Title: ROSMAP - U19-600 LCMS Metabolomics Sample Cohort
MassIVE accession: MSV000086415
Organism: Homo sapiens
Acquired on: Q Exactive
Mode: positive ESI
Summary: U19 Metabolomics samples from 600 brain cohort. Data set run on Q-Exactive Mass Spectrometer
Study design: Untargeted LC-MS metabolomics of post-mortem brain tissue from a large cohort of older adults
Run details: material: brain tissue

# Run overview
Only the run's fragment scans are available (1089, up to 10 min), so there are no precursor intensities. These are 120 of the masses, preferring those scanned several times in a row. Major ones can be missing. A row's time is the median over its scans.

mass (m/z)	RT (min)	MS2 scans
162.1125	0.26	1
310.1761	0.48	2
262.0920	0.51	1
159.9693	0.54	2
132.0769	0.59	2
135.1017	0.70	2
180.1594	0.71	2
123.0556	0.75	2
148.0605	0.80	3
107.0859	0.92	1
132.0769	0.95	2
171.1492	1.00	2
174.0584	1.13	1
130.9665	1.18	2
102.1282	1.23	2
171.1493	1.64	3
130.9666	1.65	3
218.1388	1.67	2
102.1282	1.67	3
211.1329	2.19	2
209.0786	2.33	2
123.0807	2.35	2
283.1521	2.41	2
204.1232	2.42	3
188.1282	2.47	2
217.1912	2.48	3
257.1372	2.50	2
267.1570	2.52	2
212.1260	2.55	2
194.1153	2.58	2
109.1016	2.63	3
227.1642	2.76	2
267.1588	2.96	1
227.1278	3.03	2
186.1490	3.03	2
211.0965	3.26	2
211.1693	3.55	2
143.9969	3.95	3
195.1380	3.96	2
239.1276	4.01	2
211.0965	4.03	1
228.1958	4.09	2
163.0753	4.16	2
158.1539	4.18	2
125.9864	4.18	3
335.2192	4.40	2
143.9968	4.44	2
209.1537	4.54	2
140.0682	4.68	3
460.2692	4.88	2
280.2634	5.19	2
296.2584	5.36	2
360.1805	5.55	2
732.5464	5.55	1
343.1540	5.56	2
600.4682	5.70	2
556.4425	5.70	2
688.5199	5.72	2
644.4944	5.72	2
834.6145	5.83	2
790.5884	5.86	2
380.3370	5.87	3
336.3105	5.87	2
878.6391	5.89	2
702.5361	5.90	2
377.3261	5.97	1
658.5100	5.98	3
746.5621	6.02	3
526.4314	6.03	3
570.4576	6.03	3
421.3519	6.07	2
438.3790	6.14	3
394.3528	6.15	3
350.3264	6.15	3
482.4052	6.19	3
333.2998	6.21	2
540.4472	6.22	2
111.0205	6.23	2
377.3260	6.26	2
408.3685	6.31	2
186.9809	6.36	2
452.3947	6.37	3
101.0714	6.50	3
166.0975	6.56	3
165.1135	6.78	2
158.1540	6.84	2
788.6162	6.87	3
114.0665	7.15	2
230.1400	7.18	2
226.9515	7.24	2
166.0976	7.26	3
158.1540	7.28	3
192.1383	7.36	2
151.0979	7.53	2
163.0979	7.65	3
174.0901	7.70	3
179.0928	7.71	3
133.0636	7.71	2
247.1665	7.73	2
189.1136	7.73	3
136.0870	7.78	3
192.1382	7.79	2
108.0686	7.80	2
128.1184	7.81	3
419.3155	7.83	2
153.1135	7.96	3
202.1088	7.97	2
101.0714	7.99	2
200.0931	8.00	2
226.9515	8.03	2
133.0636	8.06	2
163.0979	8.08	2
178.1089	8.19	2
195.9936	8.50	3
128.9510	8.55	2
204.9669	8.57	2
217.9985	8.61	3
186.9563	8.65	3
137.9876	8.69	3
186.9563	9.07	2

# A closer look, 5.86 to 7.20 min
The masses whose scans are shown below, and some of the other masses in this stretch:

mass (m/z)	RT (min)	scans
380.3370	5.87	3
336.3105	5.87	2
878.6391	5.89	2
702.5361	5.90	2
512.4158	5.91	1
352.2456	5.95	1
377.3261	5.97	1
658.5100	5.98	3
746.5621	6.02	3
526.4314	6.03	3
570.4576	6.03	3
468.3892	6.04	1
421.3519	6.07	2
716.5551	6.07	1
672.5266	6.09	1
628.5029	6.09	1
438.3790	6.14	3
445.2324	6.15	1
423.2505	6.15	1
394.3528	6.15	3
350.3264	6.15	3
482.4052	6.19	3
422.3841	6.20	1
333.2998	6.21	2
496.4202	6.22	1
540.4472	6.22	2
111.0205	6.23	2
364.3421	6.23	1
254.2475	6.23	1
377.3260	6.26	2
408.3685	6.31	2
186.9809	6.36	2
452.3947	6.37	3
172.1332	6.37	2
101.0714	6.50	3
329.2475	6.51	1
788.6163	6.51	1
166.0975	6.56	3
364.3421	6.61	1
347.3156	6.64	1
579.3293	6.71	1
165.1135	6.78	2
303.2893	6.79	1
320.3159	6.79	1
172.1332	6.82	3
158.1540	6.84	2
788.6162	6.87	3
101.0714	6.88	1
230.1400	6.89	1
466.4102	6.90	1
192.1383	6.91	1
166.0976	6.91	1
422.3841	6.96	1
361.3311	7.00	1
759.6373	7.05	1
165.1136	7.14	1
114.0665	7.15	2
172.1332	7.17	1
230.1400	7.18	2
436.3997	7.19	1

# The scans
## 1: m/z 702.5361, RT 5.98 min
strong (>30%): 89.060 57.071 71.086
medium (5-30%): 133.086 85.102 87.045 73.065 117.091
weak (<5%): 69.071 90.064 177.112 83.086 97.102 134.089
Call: C35H76NO12+; most likely C35H72O12 as [M+NH4]+. No structure assigned. Class: Organooxygen compounds.
Fragment ions: m/z 57.071 C4H9+ | m/z 69.071 C5H9+ | m/z 71.086 C5H11+ | m/z 73.065 C4H9O+ | m/z 85.102 C6H13+ | m/z 87.045 C4H7O2+ | m/z 89.060 C4H9O2+ | m/z 117.091 C6H13O2+ | m/z 133.086 C6H13O3+

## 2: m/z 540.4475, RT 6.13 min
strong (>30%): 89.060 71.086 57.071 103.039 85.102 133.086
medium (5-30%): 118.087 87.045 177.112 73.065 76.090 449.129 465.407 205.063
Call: C28H62NO8+; most likely C28H58O8 as [M+NH4]+. No structure assigned. Class: Organooxygen compounds.
Structure candidates for C28H58O8 [M+NH4]+, most likely first: 0.48 CCCCCCCCCCCCCCOCCOCCOCCOCCOCCOCCOCCO | 0.52 none of these
Fragment ions: m/z 57.071 C4H9+ | m/z 71.086 C5H11+ | m/z 73.065 C4H9O+ | m/z 85.102 C6H13+ | m/z 87.045 C4H7O2+ | m/z 103.039 C4H7O3+

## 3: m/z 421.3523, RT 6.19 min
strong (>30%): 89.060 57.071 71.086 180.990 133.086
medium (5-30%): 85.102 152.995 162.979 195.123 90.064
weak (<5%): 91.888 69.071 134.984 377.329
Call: C23H49O6+; most likely C23H48O6 as [M+H]+. No structure assigned. Class: Organooxygen compounds.
Structure candidates for C23H48O6 [M+H]+, most likely first: 0.48 2-[2-[2-[2-(2-tridecoxyethoxy)ethoxy]ethoxy]ethoxy]ethanol, CCCCCCCCCCCCCOCCOCCOCCOCCOCCO | 0.52 none of these
Fragment ions: m/z 57.071 C4H9+ | m/z 69.071 C5H9+ | m/z 71.086 C5H11+ | m/z 85.102 C6H13+ | m/z 195.123 C8H19O5+

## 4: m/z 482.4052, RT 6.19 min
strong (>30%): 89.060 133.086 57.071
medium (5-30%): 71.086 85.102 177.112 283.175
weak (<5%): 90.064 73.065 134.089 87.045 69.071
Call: C25H56NO7+; most likely C25H52O7 as [M+NH4]+. No structure assigned. Class: Organooxygen compounds.
Fragment ions: m/z 57.071 C4H9+ | m/z 71.086 C5H11+ | m/z 85.102 C6H13+ | m/z 283.175 C12H27O7+

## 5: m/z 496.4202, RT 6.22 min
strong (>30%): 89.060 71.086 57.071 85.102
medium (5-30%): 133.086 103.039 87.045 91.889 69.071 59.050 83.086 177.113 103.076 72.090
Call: C26H58NO7+; most likely C26H54O7 as [M+NH4]+. No structure assigned. Class: Organooxygen compounds.
Structure candidates for C26H54O7 [M+NH4]+, most likely first: 0.48 3,6,9,12,15,18-Hexaoxadotriacontan-1-ol, CCCCCCCCCCCCCCOCCOCCOCCOCCOCCOCCO | 0.52 none of these
Fragment ions: m/z 57.071 C4H9+ | m/z 59.050 C3H7O+ | m/z 69.071 C5H9+ | m/z 71.086 C5H11+ | m/z 83.086 C6H11+ | m/z 85.102 C6H13+ | m/z 87.045 C4H7O2+ | m/z 103.039 C4H7O3+ | m/z 103.076 C5H11O2+

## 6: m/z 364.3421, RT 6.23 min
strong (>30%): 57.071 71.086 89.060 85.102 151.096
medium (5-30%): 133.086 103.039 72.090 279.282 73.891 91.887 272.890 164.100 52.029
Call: C20H46NO4+; most likely C20H42O4 as [M+NH4]+. No structure assigned. Class: Organooxygen compounds.
Structure candidates for C20H42O4 [M+NH4]+, most likely first: 0.44 2-[2-(2-tetradecoxyethoxy)ethoxy]ethanol, CCCCCCCCCCCCCCOCCOCCOCCO | 0.56 none of these
Fragment ions: m/z 57.071 C4H9+ | m/z 71.086 C5H11+ | m/z 85.102 C6H13+ | m/z 103.039 C4H7O3+ | m/z 151.096 C6H15O4+

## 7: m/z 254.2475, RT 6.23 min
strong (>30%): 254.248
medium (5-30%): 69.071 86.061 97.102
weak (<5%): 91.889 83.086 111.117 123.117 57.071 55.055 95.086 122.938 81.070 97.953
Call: Ion formula C16H32NO+; adduct and structure open.
Structure candidates for C16H31NO [M+H]+, most likely first: 0.09 N-tetradec-1-enylacetamide, CCCCCCCCCCCCC=CNC(C)=O | 0.91 none of these
Fragment ions: m/z 55.055 C4H7+ | m/z 57.071 C4H9+ | m/z 69.071 C5H9+ | m/z 81.070 C6H9+ | m/z 83.086 C6H11+ | m/z 86.061 C4H8NO+ | m/z 95.086 C7H11+ | m/z 97.102 C7H13+ | m/z 111.117 C8H15+ | m/z 123.117 C9H15+ | m/z 254.248 precursor

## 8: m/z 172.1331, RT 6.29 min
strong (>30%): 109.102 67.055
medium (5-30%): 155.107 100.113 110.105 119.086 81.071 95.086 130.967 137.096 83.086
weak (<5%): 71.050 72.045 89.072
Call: C9H18NO2+; most likely C9H14O2 as [M+NH4]+. No structure assigned.
Fragment ions: m/z 67.055 C5H7+ | m/z 71.050 C4H7O+ | m/z 81.071 C6H9+ (loss of C3H9NO2) | m/z 83.086 C6H11+ (loss of C3H7NO2) | m/z 95.086 C7H11+ (loss of C2H7NO2) | m/z 109.102 C8H13+ (loss of CH5NO2) | m/z 119.086 C9H11+ (loss of 2 H2O + NH3) | m/z 137.096 C9H13O+ (loss of H2O + NH3) | m/z 155.107 C9H15O2+ (loss of NH3)

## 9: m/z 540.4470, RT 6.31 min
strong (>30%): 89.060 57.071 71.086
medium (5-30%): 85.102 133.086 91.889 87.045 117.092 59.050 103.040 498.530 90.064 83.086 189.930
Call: C28H62NO8+; most likely C28H58O8 as [M+NH4]+. No structure assigned. Class: Organooxygen compounds.
Structure candidates for C28H58O8 [M+NH4]+, most likely first: 0.48 CCCCCCCCCCCCCCOCCOCCOCCOCCOCCOCCOCCO | 0.52 none of these
Fragment ions: m/z 57.071 C4H9+ | m/z 59.050 C3H7O+ | m/z 71.086 C5H11+ | m/z 83.086 C6H11+ | m/z 85.102 C6H13+ | m/z 87.045 C4H7O2+ | m/z 103.040 C4H7O3+ | m/z 117.092 C6H13O2+

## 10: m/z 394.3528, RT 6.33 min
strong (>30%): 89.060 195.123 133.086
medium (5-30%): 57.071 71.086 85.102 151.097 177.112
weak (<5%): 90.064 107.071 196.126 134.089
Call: C21H48NO5+; most likely C21H44O5 as [M+NH4]+. No structure assigned.
Fragment ions: m/z 57.071 C4H9+ | m/z 71.086 C5H11+ | m/z 85.102 C6H13+ | m/z 107.071 C4H11O3+ | m/z 151.097 C6H15O4+ | m/z 195.123 C8H19O5+

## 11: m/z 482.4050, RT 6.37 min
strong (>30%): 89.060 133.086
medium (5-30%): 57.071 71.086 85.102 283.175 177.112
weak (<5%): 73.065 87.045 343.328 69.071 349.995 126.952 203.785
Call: C25H56NO7+; most likely C25H52O7 as [M+NH4]+. No structure assigned. Class: Organooxygen compounds.
Fragment ions: m/z 57.071 C4H9+ | m/z 71.086 C5H11+ | m/z 73.065 C4H9O+ | m/z 85.102 C6H13+ | m/z 283.175 C12H27O7+

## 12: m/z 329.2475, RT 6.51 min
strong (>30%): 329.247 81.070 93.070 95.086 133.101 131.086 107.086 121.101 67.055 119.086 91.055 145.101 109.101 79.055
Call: Ion formula C22H33O2+; adduct and structure open. Class: Fatty Acyls.
Fragment ions: m/z 67.055 C5H7+ | m/z 79.055 C6H7+ | m/z 81.070 C6H9+ | m/z 91.055 C7H7+ | m/z 93.070 C7H9+ | m/z 95.086 C7H11+ | m/z 107.086 C8H11+ | m/z 109.101 C8H13+ | m/z 119.086 C9H11+ | m/z 121.101 C9H13+ | m/z 131.086 C10H11+ | m/z 133.101 C10H13+ | m/z 145.101 C11H13+ | m/z 329.247 precursor

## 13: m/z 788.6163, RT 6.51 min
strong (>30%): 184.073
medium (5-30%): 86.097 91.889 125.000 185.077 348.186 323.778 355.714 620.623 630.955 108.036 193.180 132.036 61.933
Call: Level 3: PC 36:1 | C44H86NO8P | [M+H]+. Sum composition; the individual chains are not resolved.
Fragment ions: m/z 86.097 C5H12N+ | m/z 125.000 C2H6O4P+ | m/z 184.073 C5H15NO4P+

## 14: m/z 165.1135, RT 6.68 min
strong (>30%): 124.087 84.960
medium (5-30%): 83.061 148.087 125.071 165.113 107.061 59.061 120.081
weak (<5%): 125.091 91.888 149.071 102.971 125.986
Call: Ion formula C8H13N4+; adduct and structure open.
Fragment ions: m/z 59.061 C2H7N2+ | m/z 83.061 C4H7N2+ (loss of C4H6N2) | m/z 107.061 C6H7N2+ (loss of C2H6N2) | m/z 124.087 C6H10N3+ (loss of C2H3N) | m/z 148.087 C8H10N3+ (loss of NH3) | m/z 165.113 precursor

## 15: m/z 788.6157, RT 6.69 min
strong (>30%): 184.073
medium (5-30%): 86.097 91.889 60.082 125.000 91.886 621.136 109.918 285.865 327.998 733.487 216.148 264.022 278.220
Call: PC 36:1, C44H86NO8P, [M+H]+; phosphatidylcholine by its class-specific fragments.
Fragment ions: m/z 60.082 C3H10N+ | m/z 86.097 C5H12N+ | m/z 125.000 C2H6O4P+ | m/z 184.073 C5H15NO4P+

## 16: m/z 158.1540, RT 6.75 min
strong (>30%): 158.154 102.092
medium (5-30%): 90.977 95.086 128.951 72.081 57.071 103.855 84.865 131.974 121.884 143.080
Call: C9H20NO+; most likely C9H19NO as [M+H]+. No structure assigned.
Structure candidates for C9H19NO [M+H]+, most likely first: 0.23 N,N-dibutylformamide, CCCCN(C=O)CCCC | 0.77 none of these
Fragment ions: m/z 57.071 C4H9+ | m/z 72.081 C4H10N+ (loss of C5H10O) | m/z 95.086 C7H11+ | m/z 102.092 C5H12NO+ (loss of C4H8) | m/z 158.154 precursor

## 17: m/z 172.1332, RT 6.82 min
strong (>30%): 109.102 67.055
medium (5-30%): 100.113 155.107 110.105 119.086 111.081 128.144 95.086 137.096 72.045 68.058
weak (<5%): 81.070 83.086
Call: Ion formula C9H18NO2+; adduct and structure open.
Fragment ions: m/z 67.055 C5H7+ | m/z 81.070 C6H9+ (loss of C3H9NO2) | m/z 83.086 C6H11+ (loss of C3H7NO2) | m/z 95.086 C7H11+ (loss of C2H7NO2) | m/z 109.102 C8H13+ (loss of CH5NO2) | m/z 111.081 C7H11O+ (loss of C2H7NO) | m/z 119.086 C9H11+ (loss of 2 H2O + NH3) | m/z 137.096 C9H13O+ (loss of H2O + NH3) | m/z 155.107 C9H15O2+ (loss of NH3)

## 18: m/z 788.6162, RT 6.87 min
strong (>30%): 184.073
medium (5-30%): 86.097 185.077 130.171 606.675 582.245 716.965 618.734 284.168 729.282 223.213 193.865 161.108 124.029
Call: [M+H]+ of PC 36:1, C44H86NO8P (rule-based lipid annotation).
Fragment ions: m/z 86.097 C5H12N+ | m/z 184.073 C5H15NO4P+

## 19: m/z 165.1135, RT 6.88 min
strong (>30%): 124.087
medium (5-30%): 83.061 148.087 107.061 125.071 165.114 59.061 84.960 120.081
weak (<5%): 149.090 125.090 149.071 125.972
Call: Ion formula C8H13N4+; adduct and structure open.
Fragment ions: m/z 59.061 C2H7N2+ | m/z 83.061 C4H7N2+ (loss of C4H6N2) | m/z 107.061 C6H7N2+ (loss of C2H6N2) | m/z 124.087 C6H10N3+ (loss of C2H3N) | m/z 148.087 C8H10N3+ (loss of NH3) | m/z 165.114 precursor

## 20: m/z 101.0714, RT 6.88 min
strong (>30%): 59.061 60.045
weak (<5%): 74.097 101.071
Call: Ion formula C4H9N2O+; adduct and structure open. Class: Carboxylic acids and derivatives.
Fragment ions: m/z 59.061 C2H7N2+ (loss of C2H2O) | m/z 60.045 C2H6NO+ (loss of C2H3N) | m/z 101.071 precursor

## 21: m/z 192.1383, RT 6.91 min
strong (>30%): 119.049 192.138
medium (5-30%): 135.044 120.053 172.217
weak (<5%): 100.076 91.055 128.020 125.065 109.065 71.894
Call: Ion formula C12H18NO+; adduct and structure open. Class: Benzene and substituted derivatives.
Fragment ions: m/z 91.055 C7H7+ | m/z 100.076 C5H10NO+ (loss of C7H8) | m/z 109.065 C7H9O+ (loss of C5H9N) | m/z 119.049 C8H7O+ (loss of C4H11N) | m/z 192.138 precursor

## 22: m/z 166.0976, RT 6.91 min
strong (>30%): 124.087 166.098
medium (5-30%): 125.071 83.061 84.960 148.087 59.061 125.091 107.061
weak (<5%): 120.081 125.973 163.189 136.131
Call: C8H12N3O+; most likely C8H11N3O as [M+H]+. No structure assigned.
Structure candidates for C8H11N3O [M+H]+, most likely first: 0.08 N-(2,4-diaminophenyl)acetamide, CC(=O)Nc1ccc(N)cc1N | 0.05 CC(=O)Nc1cnc(C)nc1C (in silico) | 0.03 N-(2,5-dimethylpyrimidin-4-yl)acetamide, CC(=O)Nc1nc(C)ncc1C (in silico) | 0.84 none of these
Fragment ions: m/z 59.061 C2H7N2+ | m/z 83.061 C4H7N2+ (loss of C4H5NO) | m/z 107.061 C6H7N2+ (loss of C2H5NO) | m/z 124.087 C6H10N3+ (loss of C2H2O) | m/z 125.071 C6H9N2O+ (loss of C2H3N) | m/z 148.087 C8H10N3+ (loss of H2O) | m/z 166.098 precursor

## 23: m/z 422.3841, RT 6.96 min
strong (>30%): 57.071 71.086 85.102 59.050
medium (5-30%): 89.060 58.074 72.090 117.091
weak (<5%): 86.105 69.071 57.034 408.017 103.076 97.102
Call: C23H52NO5+; most likely C23H48O5 as [M+NH4]+. No structure assigned.
Structure candidates for C23H48O5 [M+NH4]+, most likely first: 0.14 CCCCCCCCCCCCOCC(C)OCC(C)OCC(C)OCCO (in silico) | 0.03 CCCCCCCCCCCCOCC(C)OCC(C)OCCOCC(C)O (in silico) | 0.83 none of these
Fragment ions: m/z 57.071 C4H9+ | m/z 59.050 C3H7O+ | m/z 71.086 C5H11+ | m/z 85.102 C6H13+ | m/z 117.091 C6H13O2+

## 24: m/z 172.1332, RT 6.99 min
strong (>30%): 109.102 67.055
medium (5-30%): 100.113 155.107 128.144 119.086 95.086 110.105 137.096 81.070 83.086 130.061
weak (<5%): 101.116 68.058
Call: Ion formula C9H18NO2+; adduct and structure open.
Fragment ions: m/z 67.055 C5H7+ | m/z 81.070 C6H9+ (loss of C3H9NO2) | m/z 83.086 C6H11+ (loss of C3H7NO2) | m/z 95.086 C7H11+ (loss of C2H7NO2) | m/z 109.102 C8H13+ (loss of CH5NO2) | m/z 119.086 C9H11+ (loss of 2 H2O + NH3) | m/z 137.096 C9H13O+ (loss of H2O + NH3) | m/z 155.107 C9H15O2+ (loss of NH3)

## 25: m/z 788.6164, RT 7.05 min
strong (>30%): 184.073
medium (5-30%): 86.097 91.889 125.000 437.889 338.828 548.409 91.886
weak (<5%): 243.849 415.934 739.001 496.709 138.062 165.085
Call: Level 3: PC 36:1 | C44H86NO8P | [M+H]+.
Fragment ions: m/z 86.097 C5H12N+ | m/z 125.000 C2H6O4P+ | m/z 184.073 C5H15NO4P+ | m/z 548.409 C29H59NO6P+

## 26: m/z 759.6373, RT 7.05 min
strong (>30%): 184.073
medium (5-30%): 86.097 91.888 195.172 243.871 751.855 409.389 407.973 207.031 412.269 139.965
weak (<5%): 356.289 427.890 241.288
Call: Level 3: SM 38:1;O2 | C43H87N2O6P | [M+H]+.
Fragment ions: m/z 86.097 C5H12N+ | m/z 184.073 C5H15NO4P+

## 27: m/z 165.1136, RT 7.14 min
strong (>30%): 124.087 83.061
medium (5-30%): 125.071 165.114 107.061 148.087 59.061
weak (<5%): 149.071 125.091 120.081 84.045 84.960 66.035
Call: Ion formula C8H13N4+; adduct and structure open.
Fragment ions: m/z 59.061 C2H7N2+ | m/z 83.061 C4H7N2+ (loss of C4H6N2) | m/z 107.061 C6H7N2+ (loss of C2H6N2) | m/z 124.087 C6H10N3+ (loss of C2H3N) | m/z 148.087 C8H10N3+ (loss of NH3) | m/z 165.114 precursor

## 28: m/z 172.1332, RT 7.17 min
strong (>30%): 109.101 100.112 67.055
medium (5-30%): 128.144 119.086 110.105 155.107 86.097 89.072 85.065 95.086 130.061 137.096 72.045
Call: Ion formula C9H18NO2+; adduct and structure open.
Fragment ions: m/z 67.055 C5H7+ | m/z 85.065 C5H9O+ (loss of C4H9NO) | m/z 95.086 C7H11+ (loss of C2H7NO2) | m/z 109.101 C8H13+ (loss of CH5NO2) | m/z 119.086 C9H11+ (loss of 2 H2O + NH3) | m/z 137.096 C9H13O+ (loss of H2O + NH3) | m/z 155.107 C9H15O2+ (loss of NH3)

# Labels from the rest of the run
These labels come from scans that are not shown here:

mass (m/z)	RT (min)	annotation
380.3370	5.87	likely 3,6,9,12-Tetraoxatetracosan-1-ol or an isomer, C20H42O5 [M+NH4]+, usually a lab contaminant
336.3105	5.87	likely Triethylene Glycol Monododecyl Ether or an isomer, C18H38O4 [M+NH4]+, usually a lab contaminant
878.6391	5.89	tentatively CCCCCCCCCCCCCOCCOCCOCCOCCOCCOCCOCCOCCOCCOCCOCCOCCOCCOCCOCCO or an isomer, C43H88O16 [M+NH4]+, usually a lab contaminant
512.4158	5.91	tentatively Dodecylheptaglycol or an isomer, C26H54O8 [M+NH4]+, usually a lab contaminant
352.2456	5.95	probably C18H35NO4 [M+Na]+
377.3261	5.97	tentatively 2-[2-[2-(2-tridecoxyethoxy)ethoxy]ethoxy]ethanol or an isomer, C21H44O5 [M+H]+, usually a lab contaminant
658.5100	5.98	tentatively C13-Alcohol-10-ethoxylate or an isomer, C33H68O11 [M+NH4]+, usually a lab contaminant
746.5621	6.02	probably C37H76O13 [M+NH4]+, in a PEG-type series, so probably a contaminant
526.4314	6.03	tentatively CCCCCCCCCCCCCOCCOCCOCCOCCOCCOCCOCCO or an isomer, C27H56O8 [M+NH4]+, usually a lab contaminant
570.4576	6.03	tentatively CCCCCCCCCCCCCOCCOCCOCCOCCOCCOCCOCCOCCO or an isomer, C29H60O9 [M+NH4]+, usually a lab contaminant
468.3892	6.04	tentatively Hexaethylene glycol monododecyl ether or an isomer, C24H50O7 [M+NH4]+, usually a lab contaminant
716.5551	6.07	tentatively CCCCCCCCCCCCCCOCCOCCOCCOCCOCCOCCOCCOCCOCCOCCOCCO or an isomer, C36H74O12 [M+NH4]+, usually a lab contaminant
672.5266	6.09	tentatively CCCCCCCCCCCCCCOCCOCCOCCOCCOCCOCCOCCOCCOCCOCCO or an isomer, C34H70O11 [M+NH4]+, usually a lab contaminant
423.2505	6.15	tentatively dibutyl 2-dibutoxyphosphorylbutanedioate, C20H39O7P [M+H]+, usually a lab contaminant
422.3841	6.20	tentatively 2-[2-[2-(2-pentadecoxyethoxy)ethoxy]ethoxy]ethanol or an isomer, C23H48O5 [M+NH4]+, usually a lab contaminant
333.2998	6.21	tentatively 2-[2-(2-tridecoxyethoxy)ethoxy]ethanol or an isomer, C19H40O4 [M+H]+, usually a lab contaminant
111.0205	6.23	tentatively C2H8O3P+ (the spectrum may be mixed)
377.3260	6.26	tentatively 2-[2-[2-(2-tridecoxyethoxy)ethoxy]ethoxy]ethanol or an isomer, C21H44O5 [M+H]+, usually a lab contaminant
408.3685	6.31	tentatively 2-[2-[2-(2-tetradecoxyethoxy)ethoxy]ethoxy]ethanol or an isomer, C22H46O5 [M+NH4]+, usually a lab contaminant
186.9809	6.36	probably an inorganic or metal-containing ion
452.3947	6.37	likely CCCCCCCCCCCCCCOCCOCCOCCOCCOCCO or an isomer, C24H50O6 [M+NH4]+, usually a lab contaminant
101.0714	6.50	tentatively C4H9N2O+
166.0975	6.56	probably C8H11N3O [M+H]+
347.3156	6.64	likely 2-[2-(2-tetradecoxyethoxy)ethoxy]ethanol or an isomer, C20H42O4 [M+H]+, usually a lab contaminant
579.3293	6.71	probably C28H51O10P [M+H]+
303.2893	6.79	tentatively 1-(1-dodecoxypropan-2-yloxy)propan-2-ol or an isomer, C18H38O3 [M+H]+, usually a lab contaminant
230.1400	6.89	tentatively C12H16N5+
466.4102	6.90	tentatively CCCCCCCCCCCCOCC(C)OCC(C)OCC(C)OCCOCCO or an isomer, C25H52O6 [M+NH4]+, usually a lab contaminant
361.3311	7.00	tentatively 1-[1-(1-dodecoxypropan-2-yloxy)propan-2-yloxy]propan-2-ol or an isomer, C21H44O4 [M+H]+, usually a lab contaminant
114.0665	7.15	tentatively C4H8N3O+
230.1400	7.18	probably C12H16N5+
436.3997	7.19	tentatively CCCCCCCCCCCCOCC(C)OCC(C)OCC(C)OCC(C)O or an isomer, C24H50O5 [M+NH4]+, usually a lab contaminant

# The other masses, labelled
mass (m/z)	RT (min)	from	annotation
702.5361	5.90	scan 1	probably C35H72O12 [M+NH4]+, in a PEG-type series, so probably a contaminant
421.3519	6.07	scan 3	probably C23H48O6 [M+H]+
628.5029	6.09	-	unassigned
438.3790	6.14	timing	probably [M+NH4]+ of the molecule that gives 421.3519 (C23H48O6)
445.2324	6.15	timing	probably [M+Na]+ of the molecule that gives 423.2505 (tentatively dibutyl 2-dibutoxyphosphorylbutanedioate), usually a lab contaminant
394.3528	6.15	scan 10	probably C21H44O5 [M+NH4]+, in a PEG-type series, so probably a contaminant
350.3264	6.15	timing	probably [M+NH4]+ of the molecule that gives 333.2998 (tentatively 2-[2-(2-tridecoxyethoxy)ethoxy]ethanol or an isomer), usually a lab contaminant
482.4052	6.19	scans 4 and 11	probably C25H52O7 [M+NH4]+, in a PEG-type series, so probably a contaminant
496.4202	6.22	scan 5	probably C26H54O7 [M+NH4]+, in a PEG-type series, so probably a contaminant
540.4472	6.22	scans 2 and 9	probably C28H58O8 [M+NH4]+, in a PEG-type series, so probably a contaminant
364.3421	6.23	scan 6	probably C20H42O4 [M+NH4]+, in a PEG-type series, so probably a contaminant
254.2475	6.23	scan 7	C16H32NO+
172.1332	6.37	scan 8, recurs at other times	probably C9H14O2 [M+NH4]+ (perhaps background, or a peak's tail)
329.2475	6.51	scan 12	C22H33O2+
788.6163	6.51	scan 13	PC 36:1, C44H86NO8P [M+H]+
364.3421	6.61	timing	probably [M+NH4]+ of the molecule that gives 347.3156 (likely 2-[2-(2-tetradecoxyethoxy)ethoxy]ethanol or an isomer), usually a lab contaminant
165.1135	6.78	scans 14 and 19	C8H13N4+
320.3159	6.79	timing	probably [M+NH4]+ of the molecule that gives 303.2893 (tentatively 1-(1-dodecoxypropan-2-yloxy)propan-2-ol or an isomer), usually a lab contaminant
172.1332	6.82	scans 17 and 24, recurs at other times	C9H18NO2+ (perhaps background, or a peak's tail)
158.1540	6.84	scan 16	probably C9H19NO [M+H]+
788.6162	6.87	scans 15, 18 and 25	PC 36:1, C44H86NO8P [M+H]+
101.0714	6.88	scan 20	C4H9N2O+
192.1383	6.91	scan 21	C12H18NO+
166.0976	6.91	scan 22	probably C8H11N3O [M+H]+
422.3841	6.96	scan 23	probably C23H48O5 [M+NH4]+
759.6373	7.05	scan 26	SM 38:1;O2, C43H87N2O6P [M+H]+
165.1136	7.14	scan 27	C8H13N4+
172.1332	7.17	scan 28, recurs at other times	C9H18NO2+ (perhaps background, or a peak's tail)

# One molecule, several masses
- At 6.07 min, 2 masses probably come from one molecule, C23H48O6: 421.3519 [M+H]+ and 438.3790 [M+NH4]+.
- At 6.15 min, 2 masses probably come from one molecule, tentatively dibutyl 2-dibutoxyphosphorylbutanedioate (C20H39O7P), usually a lab contaminant: 423.2505 [M+H]+ and 445.2324 [M+Na]+.
- At 6.21 min, 2 masses probably come from one molecule, tentatively 2-[2-(2-tridecoxyethoxy)ethoxy]ethanol or an isomer (C19H40O4), usually a lab contaminant: 333.2998 [M+H]+ and 350.3264 [M+NH4]+.
- At 6.64 min, 2 masses probably come from one molecule, likely 2-[2-(2-tetradecoxyethoxy)ethoxy]ethanol or an isomer (C20H42O4), usually a lab contaminant: 347.3156 [M+H]+ and 364.3421 [M+NH4]+.
- At 6.79 min, 2 masses probably come from one molecule, tentatively 1-(1-dodecoxypropan-2-yloxy)propan-2-ol or an isomer (C18H38O3), usually a lab contaminant: 303.2893 [M+H]+ and 320.3159 [M+NH4]+.